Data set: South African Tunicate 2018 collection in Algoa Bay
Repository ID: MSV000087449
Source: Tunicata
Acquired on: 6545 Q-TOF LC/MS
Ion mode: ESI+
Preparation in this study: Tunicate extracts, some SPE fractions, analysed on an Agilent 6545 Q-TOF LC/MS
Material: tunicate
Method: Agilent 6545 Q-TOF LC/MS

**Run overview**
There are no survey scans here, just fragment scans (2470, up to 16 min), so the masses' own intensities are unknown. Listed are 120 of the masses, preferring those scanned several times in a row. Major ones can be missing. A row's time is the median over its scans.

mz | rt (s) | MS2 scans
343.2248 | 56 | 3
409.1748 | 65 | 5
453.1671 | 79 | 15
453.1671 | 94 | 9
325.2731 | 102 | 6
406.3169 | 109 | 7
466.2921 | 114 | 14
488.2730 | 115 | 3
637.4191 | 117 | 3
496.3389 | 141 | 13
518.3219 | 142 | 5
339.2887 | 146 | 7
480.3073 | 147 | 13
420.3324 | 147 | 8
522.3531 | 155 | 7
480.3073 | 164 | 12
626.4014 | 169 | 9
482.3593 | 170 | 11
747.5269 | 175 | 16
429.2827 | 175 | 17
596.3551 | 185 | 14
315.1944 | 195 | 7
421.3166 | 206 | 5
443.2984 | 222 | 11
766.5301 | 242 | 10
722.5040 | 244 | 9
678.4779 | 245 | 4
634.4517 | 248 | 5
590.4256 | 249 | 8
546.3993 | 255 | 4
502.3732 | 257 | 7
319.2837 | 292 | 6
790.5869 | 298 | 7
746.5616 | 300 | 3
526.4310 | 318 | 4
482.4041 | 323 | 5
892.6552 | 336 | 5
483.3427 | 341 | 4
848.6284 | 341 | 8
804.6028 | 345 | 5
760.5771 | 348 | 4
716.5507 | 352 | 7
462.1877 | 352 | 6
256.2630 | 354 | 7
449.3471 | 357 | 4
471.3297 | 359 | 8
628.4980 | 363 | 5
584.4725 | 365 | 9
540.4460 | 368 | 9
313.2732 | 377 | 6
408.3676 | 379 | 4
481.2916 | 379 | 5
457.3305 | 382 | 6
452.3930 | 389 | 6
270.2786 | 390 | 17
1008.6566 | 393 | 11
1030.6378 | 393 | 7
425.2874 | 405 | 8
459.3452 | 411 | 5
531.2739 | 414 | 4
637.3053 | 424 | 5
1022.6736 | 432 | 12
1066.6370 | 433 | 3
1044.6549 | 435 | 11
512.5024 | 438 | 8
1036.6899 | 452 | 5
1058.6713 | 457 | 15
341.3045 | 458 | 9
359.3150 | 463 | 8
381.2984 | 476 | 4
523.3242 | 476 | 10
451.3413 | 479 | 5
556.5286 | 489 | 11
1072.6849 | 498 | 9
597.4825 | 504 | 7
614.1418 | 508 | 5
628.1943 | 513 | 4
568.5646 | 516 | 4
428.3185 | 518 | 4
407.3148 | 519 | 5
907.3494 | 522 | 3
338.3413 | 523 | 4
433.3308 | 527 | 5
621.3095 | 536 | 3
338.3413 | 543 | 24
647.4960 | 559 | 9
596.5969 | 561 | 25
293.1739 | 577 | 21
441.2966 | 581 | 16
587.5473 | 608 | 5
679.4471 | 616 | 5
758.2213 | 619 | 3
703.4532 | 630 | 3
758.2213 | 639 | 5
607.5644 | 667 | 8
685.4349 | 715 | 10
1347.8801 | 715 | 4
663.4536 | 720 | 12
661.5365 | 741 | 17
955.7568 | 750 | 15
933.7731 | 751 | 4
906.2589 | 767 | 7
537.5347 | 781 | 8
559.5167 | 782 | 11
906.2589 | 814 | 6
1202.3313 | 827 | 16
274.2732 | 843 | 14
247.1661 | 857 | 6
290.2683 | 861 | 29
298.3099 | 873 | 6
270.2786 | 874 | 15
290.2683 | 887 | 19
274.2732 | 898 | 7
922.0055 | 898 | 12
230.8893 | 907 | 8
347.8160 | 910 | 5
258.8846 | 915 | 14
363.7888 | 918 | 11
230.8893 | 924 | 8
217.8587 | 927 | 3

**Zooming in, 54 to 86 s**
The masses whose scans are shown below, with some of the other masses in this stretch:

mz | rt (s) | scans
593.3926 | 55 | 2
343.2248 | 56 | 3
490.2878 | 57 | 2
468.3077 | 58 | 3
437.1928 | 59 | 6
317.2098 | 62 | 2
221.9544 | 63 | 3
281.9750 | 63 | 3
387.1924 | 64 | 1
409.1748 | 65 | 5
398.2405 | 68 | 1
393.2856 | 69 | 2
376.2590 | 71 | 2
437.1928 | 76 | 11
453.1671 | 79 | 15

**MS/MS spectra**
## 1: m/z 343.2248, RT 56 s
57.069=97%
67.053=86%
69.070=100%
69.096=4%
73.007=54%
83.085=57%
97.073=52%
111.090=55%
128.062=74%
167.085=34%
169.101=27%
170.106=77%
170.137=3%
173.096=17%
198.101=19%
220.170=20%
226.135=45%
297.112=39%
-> Ion formula probably C22H31O3+. This scan alone may not settle the call.
Peak formulas, by exact mass: 226.135 C16H18O+•; 173.096 C12H13O+; 169.101 C13H13+; 167.085 C13H11+; 128.062 C10H8+•; 83.085 C6H11+; 69.070 C5H9+; 67.053 C5H7+; 57.069 C4H9+

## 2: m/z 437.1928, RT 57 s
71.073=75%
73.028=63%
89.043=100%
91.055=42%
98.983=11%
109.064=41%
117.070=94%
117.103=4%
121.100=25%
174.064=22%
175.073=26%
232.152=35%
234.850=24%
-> Ion formula probably C24H30NaO6+. This scan alone may not settle the call.

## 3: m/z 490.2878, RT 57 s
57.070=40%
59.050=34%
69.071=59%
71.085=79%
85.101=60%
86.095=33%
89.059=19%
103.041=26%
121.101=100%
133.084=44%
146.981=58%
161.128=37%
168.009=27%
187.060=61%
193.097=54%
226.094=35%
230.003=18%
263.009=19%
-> Tentatively the lipid LPC 14:0 (C22H46NO7P, [M+Na]+). This scan alone may not settle the call.
Peak formulas, by exact mass: 146.981 C2H5NaO4P+; 121.101 C9H13+; 103.041 C7H5N+•; 89.059 C4H9O2+; 86.095 C5H12N+; 85.101 C6H13+; 71.085 C5H11+; 69.071 C5H9+; 59.050 C3H7O+; 57.070 C4H9+

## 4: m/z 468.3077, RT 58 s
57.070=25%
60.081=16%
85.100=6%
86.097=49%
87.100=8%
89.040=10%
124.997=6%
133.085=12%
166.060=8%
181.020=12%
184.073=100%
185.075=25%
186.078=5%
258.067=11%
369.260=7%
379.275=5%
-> Elutes with scan 3, and the two masses fit one molecule, C22H46NO7P, as [M+Na]+ there and [M+H]+ here. That would make the ion C22H47NO7P+.
Peak formulas, by exact mass: 184.073 C5H15NO4P+; 133.085 C6H13O3+; 86.097 C5H12N+; 60.081 C3H10N+; 57.070 C4H9+

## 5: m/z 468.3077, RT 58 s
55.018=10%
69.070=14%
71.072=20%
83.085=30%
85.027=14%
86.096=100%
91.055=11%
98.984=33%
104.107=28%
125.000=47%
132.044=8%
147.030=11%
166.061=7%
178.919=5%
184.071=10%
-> Comes out with scan 3, and together they fit one molecule, C22H46NO7P, as [M+Na]+ there and [M+H]+ here. [M+H]+ of C22H46NO7P. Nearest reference: LPC 14:0; the fit is partial. Class: lysophosphatidylcholine.
Peak formulas, by exact mass: 125.000 C2H6O4P+; 104.107 C5H14NO+; 98.984 H4O4P+; 86.096 C5H12N+; 69.070 C5H9+

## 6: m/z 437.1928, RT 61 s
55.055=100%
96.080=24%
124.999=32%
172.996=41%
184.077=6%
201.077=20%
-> Ion formula probably C24H30NaO6+. This scan alone may not settle the call.

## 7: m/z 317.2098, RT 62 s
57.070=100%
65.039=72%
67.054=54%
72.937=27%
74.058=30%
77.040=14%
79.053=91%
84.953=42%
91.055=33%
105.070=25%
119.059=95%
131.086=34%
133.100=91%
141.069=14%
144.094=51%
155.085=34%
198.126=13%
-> Ion formula probably C20H29O3+. This scan alone may not settle the call.
Peak formulas, by exact mass: 155.085 C12H11+; 144.094 C11H12+•; 141.069 C11H9+; 133.100 C10H13+; 131.086 C10H11+; 105.070 C8H9+; 91.055 C7H7+; 79.053 C6H7+; 67.054 C5H7+; 65.039 C5H5+; 57.070 C4H9+

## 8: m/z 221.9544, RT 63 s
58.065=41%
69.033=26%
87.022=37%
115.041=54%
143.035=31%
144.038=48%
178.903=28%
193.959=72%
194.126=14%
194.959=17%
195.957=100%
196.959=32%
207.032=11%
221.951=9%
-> Ion formula probably C9H5BrNO+. This scan alone may not settle the call. Much of the strong signal is not assigned to this ion.

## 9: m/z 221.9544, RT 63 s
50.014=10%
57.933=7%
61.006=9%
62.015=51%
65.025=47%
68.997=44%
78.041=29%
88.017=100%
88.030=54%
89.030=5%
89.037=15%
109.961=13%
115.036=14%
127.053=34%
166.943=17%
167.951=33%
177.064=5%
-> Ion formula probably C9H5BrNO+. This scan alone may not settle the call.
Peak formulas, by exact mass: 88.030 C7H4+•; 65.025 C4H3N+•; 50.014 C4H2+•

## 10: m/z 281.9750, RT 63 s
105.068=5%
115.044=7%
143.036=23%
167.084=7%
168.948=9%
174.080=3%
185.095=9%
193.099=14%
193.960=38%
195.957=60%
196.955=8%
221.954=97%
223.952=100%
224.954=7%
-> Reads as inorganic or metal-containing ion.

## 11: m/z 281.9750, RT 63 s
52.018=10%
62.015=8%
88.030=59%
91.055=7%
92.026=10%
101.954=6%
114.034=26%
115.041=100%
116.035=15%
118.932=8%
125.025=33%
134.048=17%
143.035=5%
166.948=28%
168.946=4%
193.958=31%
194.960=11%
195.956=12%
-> Ion formula probably C11H9BrNO3+.
Peak formulas, by exact mass: 116.035 C4H6NO3+; 115.041 C8H5N+•; 91.055 C7H7+; 88.030 C7H4+•; 52.018 C3H2N+

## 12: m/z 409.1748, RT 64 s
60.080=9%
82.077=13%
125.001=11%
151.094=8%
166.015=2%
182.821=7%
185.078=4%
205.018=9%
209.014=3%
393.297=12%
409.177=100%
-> Ion formula probably C23H25N2O5+. This scan alone may not settle the call.

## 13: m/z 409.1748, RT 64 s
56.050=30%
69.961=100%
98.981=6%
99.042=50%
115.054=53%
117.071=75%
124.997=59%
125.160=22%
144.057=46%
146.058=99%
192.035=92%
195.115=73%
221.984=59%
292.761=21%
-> Ion formula probably C23H25N2O5+. This scan alone may not settle the call.

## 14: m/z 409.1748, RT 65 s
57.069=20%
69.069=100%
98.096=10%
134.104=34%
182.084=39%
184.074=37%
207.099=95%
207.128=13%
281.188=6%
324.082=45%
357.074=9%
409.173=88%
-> Small ions: 98.096 C6H12N+, 69.069 C5H9+, 57.069 C4H9+.

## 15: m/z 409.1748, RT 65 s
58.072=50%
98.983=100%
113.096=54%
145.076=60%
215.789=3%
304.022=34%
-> Ion formula probably C23H25N2O5+. This scan alone may not settle the call. Much of the strong signal is not assigned to this ion.

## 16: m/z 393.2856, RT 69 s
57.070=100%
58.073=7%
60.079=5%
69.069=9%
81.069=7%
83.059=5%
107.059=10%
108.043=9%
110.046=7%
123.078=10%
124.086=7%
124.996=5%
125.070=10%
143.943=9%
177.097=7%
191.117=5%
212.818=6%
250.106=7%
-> Ion formula probably C21H37N4O3+. This ion alone may not settle the call.
Peak formulas, by exact mass: 191.117 C11H15N2O+; 125.070 C6H9N2O+; 124.086 C6H10N3+; 123.078 C6H9N3+•; 107.059 C6H7N2+; 81.069 C6H9+; 57.070 C4H9+

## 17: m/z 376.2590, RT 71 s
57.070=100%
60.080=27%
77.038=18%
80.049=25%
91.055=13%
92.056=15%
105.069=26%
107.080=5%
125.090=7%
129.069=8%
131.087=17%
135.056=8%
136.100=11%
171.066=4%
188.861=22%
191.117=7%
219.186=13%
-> Tentatively CC(C)(C)C(=O)Nc1cc(NC(=O)C(C)(C)C)cc(NC(=O)C(C)(C)C)c1 (C21H33N3O3, [M+H]+). This scan alone may not settle the call.
Peak formulas, by exact mass: 219.186 C14H23N2+; 191.117 C11H15N2O+; 136.100 C8H12N2+•; 135.056 C7H7N2O+; 105.069 C8H9+; 91.055 C7H7+; 80.049 C5H6N+; 77.038 C6H5+; 60.080 C3H10N+; 57.070 C4H9+
Candidates for C21H33N3O3 [M+H]+, with the chance of each: CC(C)(C)C(=O)Nc1cc(NC(=O)C(C)(C)C)cc(NC(=O)C(C)(C)C)c1 66%; none of these 34%

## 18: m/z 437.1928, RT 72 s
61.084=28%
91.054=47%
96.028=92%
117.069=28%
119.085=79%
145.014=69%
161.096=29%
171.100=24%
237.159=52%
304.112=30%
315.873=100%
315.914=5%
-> Ion formula probably C24H30NaO6+. This scan alone may not settle the call.

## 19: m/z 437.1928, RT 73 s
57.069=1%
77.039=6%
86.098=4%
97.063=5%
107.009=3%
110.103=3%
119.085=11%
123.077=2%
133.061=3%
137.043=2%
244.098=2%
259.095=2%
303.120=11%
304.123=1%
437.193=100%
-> Small ions: 119.085 C9H11+, 77.039 C6H5+.

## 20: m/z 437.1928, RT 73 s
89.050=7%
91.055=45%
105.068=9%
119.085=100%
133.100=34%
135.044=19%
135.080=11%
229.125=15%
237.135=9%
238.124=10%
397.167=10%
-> Ion formula probably C24H30NaO6+.
Peak formulas, by exact mass: 135.080 C9H11O+; 135.044 C8H7O2+; 133.100 C10H13+; 119.085 C9H11+

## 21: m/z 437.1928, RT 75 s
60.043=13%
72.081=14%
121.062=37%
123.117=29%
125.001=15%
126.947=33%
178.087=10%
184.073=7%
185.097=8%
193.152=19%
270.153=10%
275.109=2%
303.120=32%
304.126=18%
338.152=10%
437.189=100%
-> Small ions: 123.117 C9H15+, 72.081 C4H10N+, 60.043 C2H6NO+.

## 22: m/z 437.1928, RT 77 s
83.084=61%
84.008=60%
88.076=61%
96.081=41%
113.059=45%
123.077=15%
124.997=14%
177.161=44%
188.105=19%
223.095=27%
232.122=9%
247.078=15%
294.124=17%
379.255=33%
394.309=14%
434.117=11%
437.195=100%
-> Ion formula probably C24H30NaO6+. This scan alone may not settle the call. Much of the strong signal is not assigned to this ion.

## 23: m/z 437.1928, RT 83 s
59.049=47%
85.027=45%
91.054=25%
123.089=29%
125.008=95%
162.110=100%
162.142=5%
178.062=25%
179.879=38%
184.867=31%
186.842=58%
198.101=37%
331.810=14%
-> Ion formula probably C24H30NaO6+. This scan alone may not settle the call.
Peak formulas, by exact mass: 198.101 C12H15NaO+•; 178.062 C10H10O3+•; 91.054 C7H7+; 85.027 C4H5O2+; 59.049 C3H7O+
Candidates for C24H30O6 [M+Na]+, with the chance of each: Eplerenone, COC(=O)C1CC2=CC(=O)CCC2(C)C23OC2CC2(C)C(CCC24CCC(=O)O4)C13 23%; Dimethyldibenzylidene sorbitol, Cc1ccc(C2OC3COC(c4ccc(C)c(C)c4)OC3C(C(O)CO)O2)cc1C 3%; none of these 74%

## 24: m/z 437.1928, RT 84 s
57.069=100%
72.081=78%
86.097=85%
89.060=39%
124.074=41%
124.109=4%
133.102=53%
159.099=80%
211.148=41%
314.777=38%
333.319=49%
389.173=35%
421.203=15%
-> Formula candidates: C22H30KN4O3+, score 0.55. The first would be C22H30N4O3 as [M+K]+. Under C22H30KN4O3+: assigned product ions: 389.173 C21H26KN4O+, 211.148 C16H19+, 133.102 C10H13+, 86.097 C5H12N+, 72.081 C4H10N+, 57.069 C4H9+.

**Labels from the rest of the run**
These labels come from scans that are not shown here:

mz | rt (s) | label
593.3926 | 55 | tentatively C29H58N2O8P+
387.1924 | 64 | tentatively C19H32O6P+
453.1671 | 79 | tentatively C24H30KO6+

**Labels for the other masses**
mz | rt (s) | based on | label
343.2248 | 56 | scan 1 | tentatively C22H31O3+
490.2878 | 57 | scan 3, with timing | probably [M+Na]+ of the molecule that gives 468.3077 (tentatively LPC 14:0 or an isomer)
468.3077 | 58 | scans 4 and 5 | tentatively LPC 14:0 or an isomer, C22H46NO7P [M+H]+
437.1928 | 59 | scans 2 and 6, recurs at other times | tentatively C24H30NaO6+ (perhaps background, or a peak's tail)
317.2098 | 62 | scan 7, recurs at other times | tentatively C20H29O3+ (perhaps background, or a peak's tail)
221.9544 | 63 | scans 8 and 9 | tentatively C9H5BrNO+ (the spectrum may be mixed)
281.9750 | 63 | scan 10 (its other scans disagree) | probably an inorganic or metal-containing ion
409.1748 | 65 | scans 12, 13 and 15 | tentatively C23H25N2O5+
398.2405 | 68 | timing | probably [M+Na]+ of the molecule that gives 376.2590 (C21H33N3O3), usually a lab contaminant
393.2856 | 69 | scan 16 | tentatively C21H37N4O3+
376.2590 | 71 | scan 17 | tentatively CC(C)(C)C(=O)Nc1cc(NC(=O)C(C)(C)C)cc(NC(=O)C(C)(C)C)c1, C21H33N3O3 [M+H]+, usually a lab contaminant
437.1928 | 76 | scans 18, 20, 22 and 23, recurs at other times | tentatively C24H30NaO6+ (perhaps background, or a peak's tail)

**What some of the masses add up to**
- At 58 s, 2 masses probably come from one molecule, tentatively LPC 14:0 or an isomer (C22H46NO7P): 468.3077 [M+H]+ and 490.2878 [M+Na]+.
- At 71 s, 2 masses probably come from one molecule, tentatively CC(C)(C)C(=O)Nc1cc(NC(=O)C(C)(C)C)cc(NC(=O)C(C)(C)C)c1 (C21H33N3O3), usually a lab contaminant: 376.2590 [M+H]+ and 398.2405 [M+Na]+.